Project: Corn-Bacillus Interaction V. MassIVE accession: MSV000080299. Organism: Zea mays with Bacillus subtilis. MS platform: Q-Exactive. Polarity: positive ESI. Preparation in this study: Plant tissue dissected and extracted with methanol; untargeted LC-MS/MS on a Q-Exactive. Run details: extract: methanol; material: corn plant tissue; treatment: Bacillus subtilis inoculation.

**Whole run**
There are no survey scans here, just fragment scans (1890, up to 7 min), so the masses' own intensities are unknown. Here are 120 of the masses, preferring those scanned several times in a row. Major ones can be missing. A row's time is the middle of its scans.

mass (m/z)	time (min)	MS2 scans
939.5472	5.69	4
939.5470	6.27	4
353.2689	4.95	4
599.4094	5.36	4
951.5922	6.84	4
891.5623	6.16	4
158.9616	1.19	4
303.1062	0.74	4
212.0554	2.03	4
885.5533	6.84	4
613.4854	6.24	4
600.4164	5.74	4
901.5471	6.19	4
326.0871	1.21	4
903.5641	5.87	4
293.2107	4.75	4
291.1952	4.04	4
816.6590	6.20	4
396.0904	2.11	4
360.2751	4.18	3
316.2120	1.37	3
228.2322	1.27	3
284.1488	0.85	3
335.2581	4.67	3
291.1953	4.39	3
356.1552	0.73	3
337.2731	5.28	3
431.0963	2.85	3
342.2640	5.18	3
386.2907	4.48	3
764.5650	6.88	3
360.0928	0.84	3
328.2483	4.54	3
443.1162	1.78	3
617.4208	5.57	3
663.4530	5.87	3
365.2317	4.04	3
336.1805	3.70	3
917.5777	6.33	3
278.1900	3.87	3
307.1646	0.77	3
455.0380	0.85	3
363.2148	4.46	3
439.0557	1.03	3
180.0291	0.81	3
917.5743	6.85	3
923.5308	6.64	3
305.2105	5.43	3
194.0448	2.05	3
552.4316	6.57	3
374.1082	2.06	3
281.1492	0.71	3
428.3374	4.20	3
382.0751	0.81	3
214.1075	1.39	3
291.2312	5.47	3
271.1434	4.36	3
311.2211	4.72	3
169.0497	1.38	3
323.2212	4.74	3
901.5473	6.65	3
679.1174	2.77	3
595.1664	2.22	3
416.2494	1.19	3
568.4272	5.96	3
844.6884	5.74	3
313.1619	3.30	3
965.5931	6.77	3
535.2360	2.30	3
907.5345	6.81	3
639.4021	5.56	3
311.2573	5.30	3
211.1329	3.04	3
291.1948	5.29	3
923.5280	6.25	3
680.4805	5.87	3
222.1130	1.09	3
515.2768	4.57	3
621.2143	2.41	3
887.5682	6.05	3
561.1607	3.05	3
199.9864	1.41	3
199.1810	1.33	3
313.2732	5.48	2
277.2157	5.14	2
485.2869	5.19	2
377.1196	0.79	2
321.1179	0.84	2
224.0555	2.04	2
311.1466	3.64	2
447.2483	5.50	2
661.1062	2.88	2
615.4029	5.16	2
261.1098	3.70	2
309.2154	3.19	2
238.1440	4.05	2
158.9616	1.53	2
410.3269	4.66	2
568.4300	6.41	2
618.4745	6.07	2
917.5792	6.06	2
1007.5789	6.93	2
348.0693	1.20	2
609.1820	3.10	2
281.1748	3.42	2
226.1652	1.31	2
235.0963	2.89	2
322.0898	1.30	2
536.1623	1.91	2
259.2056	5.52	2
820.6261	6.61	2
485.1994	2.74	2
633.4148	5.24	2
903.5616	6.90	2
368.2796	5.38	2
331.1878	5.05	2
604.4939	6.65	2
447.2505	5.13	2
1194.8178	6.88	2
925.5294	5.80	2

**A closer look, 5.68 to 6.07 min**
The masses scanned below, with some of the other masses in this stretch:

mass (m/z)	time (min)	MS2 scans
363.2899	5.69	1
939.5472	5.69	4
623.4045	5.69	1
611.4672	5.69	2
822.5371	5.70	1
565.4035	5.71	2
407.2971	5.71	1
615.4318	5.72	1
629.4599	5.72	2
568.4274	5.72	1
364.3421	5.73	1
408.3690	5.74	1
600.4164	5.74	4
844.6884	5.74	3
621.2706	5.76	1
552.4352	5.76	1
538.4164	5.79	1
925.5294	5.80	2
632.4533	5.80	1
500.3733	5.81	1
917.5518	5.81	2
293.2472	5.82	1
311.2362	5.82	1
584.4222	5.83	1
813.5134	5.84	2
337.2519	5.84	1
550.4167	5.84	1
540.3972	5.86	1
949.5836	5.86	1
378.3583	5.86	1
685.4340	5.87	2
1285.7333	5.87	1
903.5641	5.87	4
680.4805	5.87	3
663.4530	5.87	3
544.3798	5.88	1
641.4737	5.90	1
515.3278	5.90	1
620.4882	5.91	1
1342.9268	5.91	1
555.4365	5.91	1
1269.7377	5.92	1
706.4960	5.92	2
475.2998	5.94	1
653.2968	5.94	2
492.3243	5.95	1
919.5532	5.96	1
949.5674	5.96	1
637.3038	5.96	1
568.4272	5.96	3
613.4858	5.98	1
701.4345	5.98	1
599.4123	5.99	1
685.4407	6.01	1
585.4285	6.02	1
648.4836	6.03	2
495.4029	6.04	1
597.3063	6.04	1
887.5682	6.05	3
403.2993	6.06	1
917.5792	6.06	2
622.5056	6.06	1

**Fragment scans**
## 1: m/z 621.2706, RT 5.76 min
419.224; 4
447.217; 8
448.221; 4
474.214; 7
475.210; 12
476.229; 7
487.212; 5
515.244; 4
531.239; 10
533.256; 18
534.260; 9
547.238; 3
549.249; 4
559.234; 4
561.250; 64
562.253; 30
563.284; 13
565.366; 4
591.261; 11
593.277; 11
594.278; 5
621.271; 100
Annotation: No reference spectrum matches. Formula: undetermined. Mass differences fit CO to 593.277, CH2O to 591.261, C2H4O2 to 561.250, C6H10O4 to 475.210.

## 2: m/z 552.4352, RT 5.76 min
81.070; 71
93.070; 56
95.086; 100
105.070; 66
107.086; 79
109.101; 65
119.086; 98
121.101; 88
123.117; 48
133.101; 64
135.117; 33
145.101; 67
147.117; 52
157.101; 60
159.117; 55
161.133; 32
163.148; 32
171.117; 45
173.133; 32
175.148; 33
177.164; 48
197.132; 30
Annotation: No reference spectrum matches. Formula: undetermined. By mass alone: 173.133 C13H17+, 171.117 C13H15+, 163.148 C12H19+, 161.133 C12H17+, 159.117 C12H15+, 157.101 C12H13+, 147.117 C11H15+, 145.101 C11H13+, 135.117 C10H15+, 133.101 C10H13+, 123.117 C9H15+, 121.101 C9H13+, 119.086 C9H11+, 109.101 C8H13+, 107.086 C8H11+, 105.070 C8H9+, 95.086 C7H11+, 93.070 C7H9+, 81.070 C6H9+.

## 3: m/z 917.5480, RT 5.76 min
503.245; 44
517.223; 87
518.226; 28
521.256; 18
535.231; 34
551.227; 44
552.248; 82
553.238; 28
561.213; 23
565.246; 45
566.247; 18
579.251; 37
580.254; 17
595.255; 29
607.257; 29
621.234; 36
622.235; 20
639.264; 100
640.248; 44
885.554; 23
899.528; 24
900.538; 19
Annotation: Ion formula probably C55H73N4O8+. Estimated probability 0.69. Likely class: Tetrapyrroles and derivatives. This scan alone may not settle the call.
Assigned peaks:
900.538 = C55H72N4O7+•
899.528 = C55H71N4O7+ (H2O lost)
621.234 = C35H33N4O7+
607.257 = C35H35N4O6+
595.255 = C34H35N4O6+
579.251 = C35H35N2O6+
565.246 = C33H33N4O5+
561.213 = C33H29N4O5+
553.238 = C38H33O4+
552.248 = C33H34N3O5+
551.227 = C32H31N4O5+
Candidates for C55H72N4O8 [M+H]+, with the chance of each:
0.28 C=CC1=C(C)C2=NC1=CC1=NC(=C(CC)C1=CO)C=C1N=C3C(=C1C)C(=O)OC(O)(C(=O)OC)C3=C1NC(=C2)C(C)C1CCC(=O)OCC=C(C)CCCC(C)CCCC(C)CCCC(C)C
0.72 other

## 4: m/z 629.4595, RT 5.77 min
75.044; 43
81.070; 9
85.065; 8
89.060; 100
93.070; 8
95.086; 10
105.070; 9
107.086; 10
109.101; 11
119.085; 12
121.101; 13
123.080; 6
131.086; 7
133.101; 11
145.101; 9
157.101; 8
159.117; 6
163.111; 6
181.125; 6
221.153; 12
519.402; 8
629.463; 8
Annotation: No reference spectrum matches. Candidate ion formulas, none certain: C35H65O9+, score 0.24. By mass alone: 159.117 C12H15+, 157.101 C12H13+, 145.101 C11H13+, 133.101 C10H13+, 131.086 C10H11+, 121.101 C9H13+, 119.085 C9H11+, 109.101 C8H13+, 107.086 C8H11+, 105.070 C8H9+, 95.086 C7H11+, 93.070 C7H9+, 89.060 C4H9O2+, 81.070 C6H9+, 75.044 C3H7O2+. Possible markers: 89.060 (polyethylene glycol unit).

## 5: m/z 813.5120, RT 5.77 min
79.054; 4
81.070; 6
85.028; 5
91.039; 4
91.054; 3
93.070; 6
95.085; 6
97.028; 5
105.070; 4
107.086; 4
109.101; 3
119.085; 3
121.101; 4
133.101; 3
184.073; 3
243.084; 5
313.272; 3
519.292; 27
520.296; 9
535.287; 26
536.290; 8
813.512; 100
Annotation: Ion formula probably C45H74NaO11+. This scan alone may not settle the call. Estimated probability 0.80.
Assigned peaks:
813.512 = C45H74NaO11+ precursor
313.272 = C19H37O3+
243.084 = C9H16NaO6+
133.101 = C10H13+
121.101 = C9H13+
119.085 = C9H11+
109.101 = C8H13+
107.086 = C8H11+
105.070 = C8H9+
97.028 = C5H5O2+
95.085 = C7H11+
93.070 = C7H9+
91.054 = C7H7+
91.039 = C3H7O3+
85.028 = C4H5O2+
81.070 = C6H9+
79.054 = C6H7+

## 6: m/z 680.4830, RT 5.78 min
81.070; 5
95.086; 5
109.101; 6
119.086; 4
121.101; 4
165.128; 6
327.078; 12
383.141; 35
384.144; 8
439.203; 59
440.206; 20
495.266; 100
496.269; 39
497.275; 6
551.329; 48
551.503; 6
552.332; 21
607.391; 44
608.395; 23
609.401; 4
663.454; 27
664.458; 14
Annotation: [M+NH4]+ of C42H63O4P, probably Tris(2,4-di-tert-butylphenyl)phosphate, CC(C)(C)c1ccc(OP(=O)(Oc2ccc(C(C)(C)C)cc2C(C)(C)C)Oc2ccc(C(C)(C)C)cc2C(C)(C)C)c(C(C)(C)C)c1. Estimated probability 0.84. Likely class: Organic phosphoric acids and derivatives.
Assigned peaks:
664.458 = C42H65O4P+•
663.454 = C42H64O4P+ (NH3 lost)
607.391 = C38H56O4P+ (C4H11N lost)
551.329 = C34H48O4P+ (C8H19N lost)
495.266 = C30H40O4P+ (C12H27N lost)
439.203 = C26H32O4P+
383.141 = C22H24O4P+
327.078 = C18H16O4P+
165.128 = C11H17O+
121.101 = C9H13+
119.086 = C9H11+
109.101 = C8H13+
95.086 = C7H11+
81.070 = C6H9+
Candidates for C42H63O4P [M+NH4]+, with the chance of each:
0.84 Tris(2,4-di-tert-butylphenyl)phosphate, CC(C)(C)c1ccc(OP(=O)(Oc2ccc(C(C)(C)C)cc2C(C)(C)C)Oc2ccc(C(C)(C)C)cc2C(C)(C)C)c(C(C)(C)C)c1
0.16 other

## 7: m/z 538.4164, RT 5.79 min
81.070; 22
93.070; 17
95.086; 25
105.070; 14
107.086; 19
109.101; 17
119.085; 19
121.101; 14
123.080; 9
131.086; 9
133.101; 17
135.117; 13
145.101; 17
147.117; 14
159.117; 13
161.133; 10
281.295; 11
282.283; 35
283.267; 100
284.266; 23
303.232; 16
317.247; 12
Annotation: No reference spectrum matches. Formula: undetermined. By mass alone: 161.133 C12H17+, 159.117 C12H15+, 147.117 C11H15+, 145.101 C11H13+, 135.117 C10H15+, 133.101 C10H13+, 131.086 C10H11+, 121.101 C9H13+, 119.085 C9H11+, 109.101 C8H13+, 107.086 C8H11+, 105.070 C8H9+, 95.086 C7H11+, 93.070 C7H9+, 81.070 C6H9+.

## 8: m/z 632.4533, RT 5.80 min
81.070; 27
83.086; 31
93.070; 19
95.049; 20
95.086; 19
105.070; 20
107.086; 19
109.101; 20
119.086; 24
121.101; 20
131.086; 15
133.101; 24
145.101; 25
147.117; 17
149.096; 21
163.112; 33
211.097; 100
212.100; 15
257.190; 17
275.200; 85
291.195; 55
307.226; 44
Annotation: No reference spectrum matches. Candidate ion formulas, none certain: C37H62NO7+, score 0.47. By mass alone: 147.117 C11H15+, 145.101 C11H13+, 133.101 C10H13+, 131.086 C10H11+, 121.101 C9H13+, 119.086 C9H11+, 109.101 C8H13+, 107.086 C8H11+, 105.070 C8H9+, 95.086 C7H11+, 93.070 C7H9+, 83.086 C6H11+, 81.070 C6H9+.

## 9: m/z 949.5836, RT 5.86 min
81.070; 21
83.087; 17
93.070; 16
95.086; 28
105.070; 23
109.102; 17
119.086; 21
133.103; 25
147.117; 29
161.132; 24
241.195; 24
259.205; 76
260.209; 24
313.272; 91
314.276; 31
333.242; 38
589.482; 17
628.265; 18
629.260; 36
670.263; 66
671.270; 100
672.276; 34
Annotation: Ion formula probably C56H87O8P2+. This ion alone may not settle the call. Estimated probability 0.74.
Assigned peaks:
589.482 = C37H65O5+
333.242 = C21H33O3+
313.272 = C19H37O3+
259.205 = C18H27O+
241.195 = C18H25+
161.132 = C12H17+
147.117 = C11H15+
119.086 = C9H11+
109.102 = C8H13+
105.070 = C8H9+
95.086 = C7H11+
93.070 = C7H9+
83.087 = C6H11+
81.070 = C6H9+

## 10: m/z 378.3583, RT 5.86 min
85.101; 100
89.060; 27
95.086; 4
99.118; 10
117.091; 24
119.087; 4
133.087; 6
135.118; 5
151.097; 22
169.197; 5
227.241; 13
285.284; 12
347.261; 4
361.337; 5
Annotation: Tentatively 1-[1-(1-dodecoxypropan-2-yloxy)propan-2-yloxy]propan-2-ol, CCCCCCCCCCCCOCC(C)OCC(C)OCC(C)O or a related isomer (C21H44O4, [M+NH4]+). Estimated probability 0.54. Likely class: Organooxygen compounds.
Assigned peaks:
151.097 = C6H15O4+
117.091 = C6H13O2+
99.118 = C7H15+
95.086 = C7H11+
85.101 = C6H13+

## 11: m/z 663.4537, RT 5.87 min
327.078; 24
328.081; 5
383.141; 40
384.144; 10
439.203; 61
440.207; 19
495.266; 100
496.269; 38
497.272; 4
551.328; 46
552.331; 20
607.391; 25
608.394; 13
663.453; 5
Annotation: Comes out with scan 6, and the two masses fit one molecule, C42H63O4P, as [M+NH4]+ there and [M+H]+ here. Neutral formula C42H63O4P ([M+H]+); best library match Tris(2,4-di-tert-butylphenyl)phosphate, SMILES CC(C)(C)c1ccc(OP(=O)(Oc2ccc(C(C)(C)C)cc2C(C)(C)C)Oc2ccc(C(C)(C)C)cc2C(C)(C)C)c(C(C)(C)C)c1.
Assigned peaks:
663.453 = C42H64O4P+ precursor
607.391 = C38H56O4P+ (C4H8 lost)
551.328 = C34H48O4P+ (C8H16 lost)
495.266 = C30H40O4P+ (C12H24 lost)
439.203 = C26H32O4P+
383.141 = C22H24O4P+
327.078 = C18H16O4P+

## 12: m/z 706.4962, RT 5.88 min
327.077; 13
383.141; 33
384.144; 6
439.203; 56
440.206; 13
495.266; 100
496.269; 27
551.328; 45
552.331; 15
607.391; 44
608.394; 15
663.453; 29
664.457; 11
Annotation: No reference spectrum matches. Candidate ion formulas, none certain: C37H74NO7P2+, score 0.10.

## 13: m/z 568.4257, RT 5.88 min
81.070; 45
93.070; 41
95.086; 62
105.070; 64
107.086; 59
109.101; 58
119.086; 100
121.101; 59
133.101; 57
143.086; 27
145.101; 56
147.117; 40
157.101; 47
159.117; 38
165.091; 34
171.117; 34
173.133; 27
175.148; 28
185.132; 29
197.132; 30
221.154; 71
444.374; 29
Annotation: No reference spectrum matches. Formula: undetermined. By mass alone: 173.133 C13H17+, 171.117 C13H15+, 159.117 C12H15+, 157.101 C12H13+, 147.117 C11H15+, 145.101 C11H13+, 143.086 C11H11+, 133.101 C10H13+, 121.101 C9H13+, 119.086 C9H11+, 109.101 C8H13+, 107.086 C8H11+, 105.070 C8H9+, 95.086 C7H11+, 93.070 C7H9+, 81.070 C6H9+.

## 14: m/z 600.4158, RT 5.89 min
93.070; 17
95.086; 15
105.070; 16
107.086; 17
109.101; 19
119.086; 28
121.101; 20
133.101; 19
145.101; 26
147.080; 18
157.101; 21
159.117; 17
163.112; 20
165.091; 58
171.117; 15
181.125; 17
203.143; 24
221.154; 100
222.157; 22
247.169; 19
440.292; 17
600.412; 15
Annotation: Ion formula C40H55O4+; adduct and structure open. Estimated probability 0.97. Likely class: Prenol lipids. What was isolated is the M+1 isotope of that ion.

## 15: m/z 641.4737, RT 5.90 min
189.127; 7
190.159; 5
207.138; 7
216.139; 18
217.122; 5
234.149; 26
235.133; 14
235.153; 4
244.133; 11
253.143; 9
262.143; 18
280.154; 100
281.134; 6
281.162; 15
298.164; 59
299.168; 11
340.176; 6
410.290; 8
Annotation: Ion formula probably C35H65N2O8+. Estimated probability 0.67.
Assigned peaks:
410.290 = C23H40NO5+
340.176 = C17H26NO6+
298.164 = C15H24NO5+
281.162 = C15H23NO4+•
280.154 = C15H22NO4+
262.143 = C15H20NO3+
253.143 = C14H21O4+
244.133 = C15H18NO2+
235.133 = C14H19O3+
234.149 = C14H20NO2+
217.122 = C14H17O2+
216.139 = C14H18NO+
207.138 = C13H19O2+
190.159 = C13H20N+
189.127 = C13H17O+

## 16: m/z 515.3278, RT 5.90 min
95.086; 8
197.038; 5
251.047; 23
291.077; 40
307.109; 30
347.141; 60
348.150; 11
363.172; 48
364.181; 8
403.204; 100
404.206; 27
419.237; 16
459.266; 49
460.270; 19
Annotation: Ion C31H48O4P+, likely [M+H]+ of C31H47O4P; structure open. Estimated probability 0.79.
Assigned peaks:
459.266 = C27H40O4P+ (C4H8 lost)
419.237 = C24H36O4P+ (C7H12 lost)
403.204 = C23H32O4P+ (C8H16 lost)
363.172 = C20H28O4P+ (C11H20 lost)
348.150 = C19H25O4P+•
347.141 = C19H24O4P+ (C12H24 lost)
307.109 = C16H20O4P+
291.077 = C15H16O4P+
251.047 = C12H12O4P+
95.086 = C7H11+
Candidates for C31H47O4P [M+H]+, with the chance of each:
0.15 C=C(C)OP(=O)(Oc1ccc(C(C)(C)C)cc1C(C)(C)C)Oc1ccc(C(C)(C)C)cc1C(C)(C)C (in silico)
0.03 CC=COP(=O)(Oc1ccc(C(C)(C)C)cc1C(C)(C)C)Oc1ccc(C(C)(C)C)cc1C(C)(C)C (in silico)
0.82 other

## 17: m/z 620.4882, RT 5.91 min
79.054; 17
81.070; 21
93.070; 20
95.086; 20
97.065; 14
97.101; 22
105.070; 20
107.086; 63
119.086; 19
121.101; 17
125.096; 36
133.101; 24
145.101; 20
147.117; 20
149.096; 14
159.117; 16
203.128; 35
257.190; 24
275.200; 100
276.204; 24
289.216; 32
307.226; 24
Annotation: Ion formula probably C37H66NO6+. Estimated probability 0.56.
Assigned peaks:
307.226 = C19H31O3+
289.216 = C19H29O2+
275.200 = C18H27O2+
257.190 = C18H25O+
203.128 = C10H19O4+
159.117 = C12H15+
149.096 = C10H13O+
147.117 = C11H15+
145.101 = C11H13+
133.101 = C10H13+
125.096 = C8H13O+
121.101 = C9H13+
119.086 = C9H11+
107.086 = C8H11+
105.070 = C8H9+
97.101 = C7H13+
97.065 = C6H9O+
95.086 = C7H11+
93.070 = C7H9+
81.070 = C6H9+
79.054 = C6H7+

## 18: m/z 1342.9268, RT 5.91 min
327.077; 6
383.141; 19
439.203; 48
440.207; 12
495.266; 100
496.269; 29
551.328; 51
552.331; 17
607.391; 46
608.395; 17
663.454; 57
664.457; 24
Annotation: Elutes with scan 6, and together they fit one molecule, C42H63O4P, as [M+NH4]+ there and [2M+NH4]+ here. So this ion is probably C84H130NO8P2+.

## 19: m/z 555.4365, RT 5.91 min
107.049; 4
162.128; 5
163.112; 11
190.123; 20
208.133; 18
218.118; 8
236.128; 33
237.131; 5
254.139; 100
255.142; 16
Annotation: Ion formula probably C31H59N2O6+. Estimated probability 0.57.
Assigned peaks:
254.139 = C13H20NO4+
236.128 = C13H18NO3+
218.118 = C13H16NO2+
208.133 = C12H18NO2+
190.123 = C12H16NO+
163.112 = C11H15O+
162.128 = C11H16N+
107.049 = C7H7O+

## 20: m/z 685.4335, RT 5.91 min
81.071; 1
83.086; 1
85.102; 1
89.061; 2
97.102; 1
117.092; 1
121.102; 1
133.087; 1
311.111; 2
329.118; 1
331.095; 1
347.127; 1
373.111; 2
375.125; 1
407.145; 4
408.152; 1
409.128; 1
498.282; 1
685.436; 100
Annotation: Elutes with scan 6, and together they fit one molecule, C42H63O4P, as [M+NH4]+ there and [M+Na]+ here. That would make the ion C42H63NaO4P+.

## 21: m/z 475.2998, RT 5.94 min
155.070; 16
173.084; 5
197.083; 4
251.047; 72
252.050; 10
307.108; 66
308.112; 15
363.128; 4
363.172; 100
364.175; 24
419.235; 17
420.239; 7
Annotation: Ion C28H44O4P+, likely [M+H]+ of C28H43O4P; structure open. Estimated probability 0.90. Likely class: Organic phosphoric acids and derivatives.
Assigned peaks:
419.235 = C24H36O4P+ (C4H8 lost)
363.172 = C20H28O4P+ (C8H16 lost)
307.108 = C16H20O4P+ (C12H24 lost)
251.047 = C12H12O4P+

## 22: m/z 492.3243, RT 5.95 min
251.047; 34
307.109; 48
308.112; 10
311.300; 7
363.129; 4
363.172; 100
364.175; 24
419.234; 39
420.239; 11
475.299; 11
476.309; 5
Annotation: Elutes with scan 21, and together they fit one molecule, C28H43O4P, as [M+H]+ there and [M+NH4]+ here. Tentatively bis(2,4-ditert-butylphenyl) hydrogen phosphate, CC(C)(C)c1ccc(OP(=O)(O)Oc2ccc(C(C)(C)C)cc2C(C)(C)C)c(C(C)(C)C)c1 (C28H43O4P, [M+NH4]+). Estimated probability 0.63. Likely class: Organic phosphoric acids and derivatives.
Assigned peaks:
475.299 = C28H44O4P+ (NH3 lost)
419.234 = C24H36O4P+ (C4H11N lost)
363.172 = C20H28O4P+ (C8H19N lost)
307.109 = C16H20O4P+ (C12H27N lost)
251.047 = C12H12O4P+
Candidates for C28H43O4P [M+NH4]+, with the chance of each:
0.63 bis(2,4-ditert-butylphenyl) hydrogen phosphate, CC(C)(C)c1ccc(OP(=O)(O)Oc2ccc(C(C)(C)C)cc2C(C)(C)C)c(C(C)(C)C)c1
0.04 bis(2,6-ditert-butylphenyl) hydrogen phosphate, CC(C)(C)c1cccc(C(C)(C)C)c1OP(=O)(O)Oc1c(C(C)(C)C)cccc1C(C)(C)C
0.03 bis(3,5-ditert-butylphenyl) hydrogen phosphate, CC(C)(C)c1cc(OP(=O)(O)Oc2cc(C(C)(C)C)cc(C(C)(C)C)c2)cc(C(C)(C)C)c1
0.30 other

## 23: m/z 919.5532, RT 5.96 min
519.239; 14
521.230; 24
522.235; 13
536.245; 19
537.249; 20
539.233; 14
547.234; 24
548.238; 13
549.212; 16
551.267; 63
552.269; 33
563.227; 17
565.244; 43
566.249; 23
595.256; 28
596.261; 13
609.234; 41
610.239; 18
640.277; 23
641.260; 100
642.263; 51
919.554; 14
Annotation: Ion formula probably C55H75N4O8+. Estimated probability 0.59.
Assigned peaks:
919.554 = C55H75N4O8+ precursor
641.260 = C35H37N4O8+
640.277 = C37H40N2O8+•
609.234 = C34H33N4O7+
595.256 = C34H35N4O6+
566.249 = C30H36N3O8+
565.244 = C33H33N4O5+
563.227 = C33H31N4O5+
552.269 = C30H38N3O7+
549.212 = C32H29N4O5+
548.238 = C30H34N3O7+
539.233 = C33H33NO6+•
536.245 = C34H34NO5+

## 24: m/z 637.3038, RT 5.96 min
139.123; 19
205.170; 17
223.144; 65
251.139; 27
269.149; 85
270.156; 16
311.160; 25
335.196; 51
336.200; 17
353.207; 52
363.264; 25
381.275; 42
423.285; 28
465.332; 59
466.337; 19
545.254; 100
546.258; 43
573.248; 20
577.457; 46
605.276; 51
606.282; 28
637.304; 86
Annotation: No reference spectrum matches. Formula: undetermined. Mass differences fit CH4O to 605.276. By mass alone: 139.123 C8H15N2+.

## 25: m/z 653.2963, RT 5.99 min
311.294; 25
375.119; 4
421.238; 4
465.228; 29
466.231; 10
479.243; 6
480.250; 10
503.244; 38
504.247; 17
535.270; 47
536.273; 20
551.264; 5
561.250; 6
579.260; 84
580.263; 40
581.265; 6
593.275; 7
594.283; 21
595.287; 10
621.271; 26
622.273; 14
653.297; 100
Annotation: Ion C37H41N4O7+, likely [M+H]+ of C37H40N4O7; structure open. Estimated probability 0.76.
Assigned peaks:
653.297 = C37H41N4O7+ precursor
621.271 = C36H37N4O6+ (CH4O lost)
593.275 = C35H37N4O5+ (C2H4O2 lost)
579.260 = C34H35N4O5+ (C3H6O2 lost)
561.250 = C34H33N4O4+ (C3H8O3 lost)
551.264 = C33H35N4O4+ (C4H6O3 lost)
480.250 = C27H34N3O5+ (C10H7NO2 lost)
375.119 = C18H19N2O7+
Candidates for C37H40N4O7 [M+H]+, with the chance of each:
0.13 C=Cc1c2[nH]c(c1C)C=C1N=C(C(=C(O)C(=O)OC)C3=NC(=CC4=NC(=C2)C(C)=C4CC)C(C)=C3C(=O)OC)C(CCC(=O)OC)C1C
0.87 other

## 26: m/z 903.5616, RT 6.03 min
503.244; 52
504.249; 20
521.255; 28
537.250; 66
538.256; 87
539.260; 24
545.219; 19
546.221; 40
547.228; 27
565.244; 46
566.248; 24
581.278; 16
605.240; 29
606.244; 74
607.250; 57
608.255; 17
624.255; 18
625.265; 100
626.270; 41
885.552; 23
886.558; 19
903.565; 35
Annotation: Tentatively C=Cc1c(C)c2cc3nc(c4c5nc(cc6[nH]c(cc1[nH]2)c(C)c6CC)C(C)=C5C(=O)OC4(O)C(=O)OC)C(CCC(=O)OCC=C(C)CCCC(C)CCCC(C)CCCC(C)C)C3C or a related isomer (C55H74N4O7, [M+H]+). Estimated probability 0.58.
Assigned peaks:
903.565 = C55H75N4O7+ precursor
886.558 = C55H74N4O6+•
885.552 = C55H73N4O6+ (H2O lost)
625.265 = C35H37N4O7+
624.255 = C35H36N4O7+•
606.244 = C35H34N4O6+•
605.240 = C35H33N4O6+
581.278 = C34H37N4O5+
565.244 = C33H33N4O5+
547.228 = C30H33N3O7+•
546.221 = C30H32N3O7+
545.219 = C33H29N4O4+
537.250 = C32H33N4O4+

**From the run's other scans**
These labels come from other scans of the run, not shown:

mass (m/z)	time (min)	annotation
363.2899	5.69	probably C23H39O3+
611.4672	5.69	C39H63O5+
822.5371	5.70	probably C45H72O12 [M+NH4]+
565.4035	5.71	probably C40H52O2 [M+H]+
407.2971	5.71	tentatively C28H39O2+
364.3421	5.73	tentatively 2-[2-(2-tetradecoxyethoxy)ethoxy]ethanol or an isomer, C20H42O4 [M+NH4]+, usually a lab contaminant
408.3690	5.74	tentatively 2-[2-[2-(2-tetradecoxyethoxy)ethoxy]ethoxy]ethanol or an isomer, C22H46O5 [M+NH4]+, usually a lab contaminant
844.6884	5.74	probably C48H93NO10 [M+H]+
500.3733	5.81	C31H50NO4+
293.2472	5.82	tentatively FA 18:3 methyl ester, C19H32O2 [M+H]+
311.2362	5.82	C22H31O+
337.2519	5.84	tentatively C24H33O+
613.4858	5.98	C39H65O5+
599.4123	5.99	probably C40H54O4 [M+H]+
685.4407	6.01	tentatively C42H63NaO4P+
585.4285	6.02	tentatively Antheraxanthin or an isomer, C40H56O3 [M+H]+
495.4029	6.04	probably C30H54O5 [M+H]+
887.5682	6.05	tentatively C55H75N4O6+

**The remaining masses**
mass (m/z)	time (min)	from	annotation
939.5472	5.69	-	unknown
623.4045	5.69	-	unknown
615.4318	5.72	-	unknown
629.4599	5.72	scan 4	unknown
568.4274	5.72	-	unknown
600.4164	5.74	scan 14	perhaps an isotope peak of C40H55O4+
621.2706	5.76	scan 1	unknown
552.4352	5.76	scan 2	unknown
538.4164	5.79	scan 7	unknown
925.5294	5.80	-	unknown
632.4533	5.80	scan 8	unknown
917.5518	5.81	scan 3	tentatively C55H73N4O8+
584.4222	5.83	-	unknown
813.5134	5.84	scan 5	tentatively C45H74NaO11+
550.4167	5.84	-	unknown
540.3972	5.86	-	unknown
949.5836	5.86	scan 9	tentatively C56H87O8P2+
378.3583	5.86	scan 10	tentatively 1-[1-(1-dodecoxypropan-2-yloxy)propan-2-yloxy]propan-2-ol or an isomer, C21H44O4 [M+NH4]+, usually a lab contaminant
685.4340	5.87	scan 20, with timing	probably [M+Na]+ of the molecule that gives 663.4530 (putatively Tris(2,4-di-tert-butylphenyl)phosphate), usually a lab contaminant
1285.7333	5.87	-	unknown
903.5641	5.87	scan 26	tentatively C=Cc1c(C)c2cc3nc(c4c5nc(cc6[nH]c(cc1[nH]2)c(C)c6CC)C(C)=C5C(=O)OC4(O)C(=O)OC)C(CCC(=O)OCC=C(C)CCCC(C)CCCC(C)CCCC(C)C)C3C or an isomer, C55H74N4O7 [M+H]+
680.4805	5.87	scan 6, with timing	probably [M+NH4]+ of the molecule that gives 663.4530 (putatively Tris(2,4-di-tert-butylphenyl)phosphate), usually a lab contaminant
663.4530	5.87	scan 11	putatively Tris(2,4-di-tert-butylphenyl)phosphate, C42H63O4P [M+H]+, usually a lab contaminant
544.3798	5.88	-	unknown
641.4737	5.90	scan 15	tentatively C35H65N2O8+
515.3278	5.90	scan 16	probably C31H47O4P [M+H]+
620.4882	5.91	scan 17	tentatively C37H66NO6+
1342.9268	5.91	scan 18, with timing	probably [2M+NH4]+ of the molecule that gives 663.4530 (putatively Tris(2,4-di-tert-butylphenyl)phosphate), usually a lab contaminant
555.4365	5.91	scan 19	tentatively C31H59N2O6+
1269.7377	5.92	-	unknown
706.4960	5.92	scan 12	unknown
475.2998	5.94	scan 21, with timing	probably [M+H]+ of the molecule that gives 492.3243 (C28H43O4P), usually a lab contaminant
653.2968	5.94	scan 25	probably C37H40N4O7 [M+H]+
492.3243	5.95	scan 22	tentatively bis(2,4-ditert-butylphenyl) hydrogen phosphate, C28H43O4P [M+NH4]+, usually a lab contaminant
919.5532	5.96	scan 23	tentatively C55H75N4O8+
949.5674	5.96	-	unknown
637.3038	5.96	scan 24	unknown
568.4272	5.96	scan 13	unknown
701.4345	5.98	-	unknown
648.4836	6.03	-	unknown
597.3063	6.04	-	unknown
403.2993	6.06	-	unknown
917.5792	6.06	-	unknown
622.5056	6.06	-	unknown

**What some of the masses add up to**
- At 5.87 min, 4 masses probably come from one molecule, putatively Tris(2,4-di-tert-butylphenyl)phosphate (C42H63O4P), usually a lab contaminant: 663.4530 [M+H]+, 685.4340 [M+Na]+, 680.4805 [M+NH4]+ and 1342.9268 [2M+NH4]+.
- At 5.95 min, 2 masses probably come from one molecule, tentatively bis(2,4-ditert-butylphenyl) hydrogen phosphate (C28H43O4P), usually a lab contaminant: 492.3243 [M+NH4]+ and 475.2998 [M+H]+.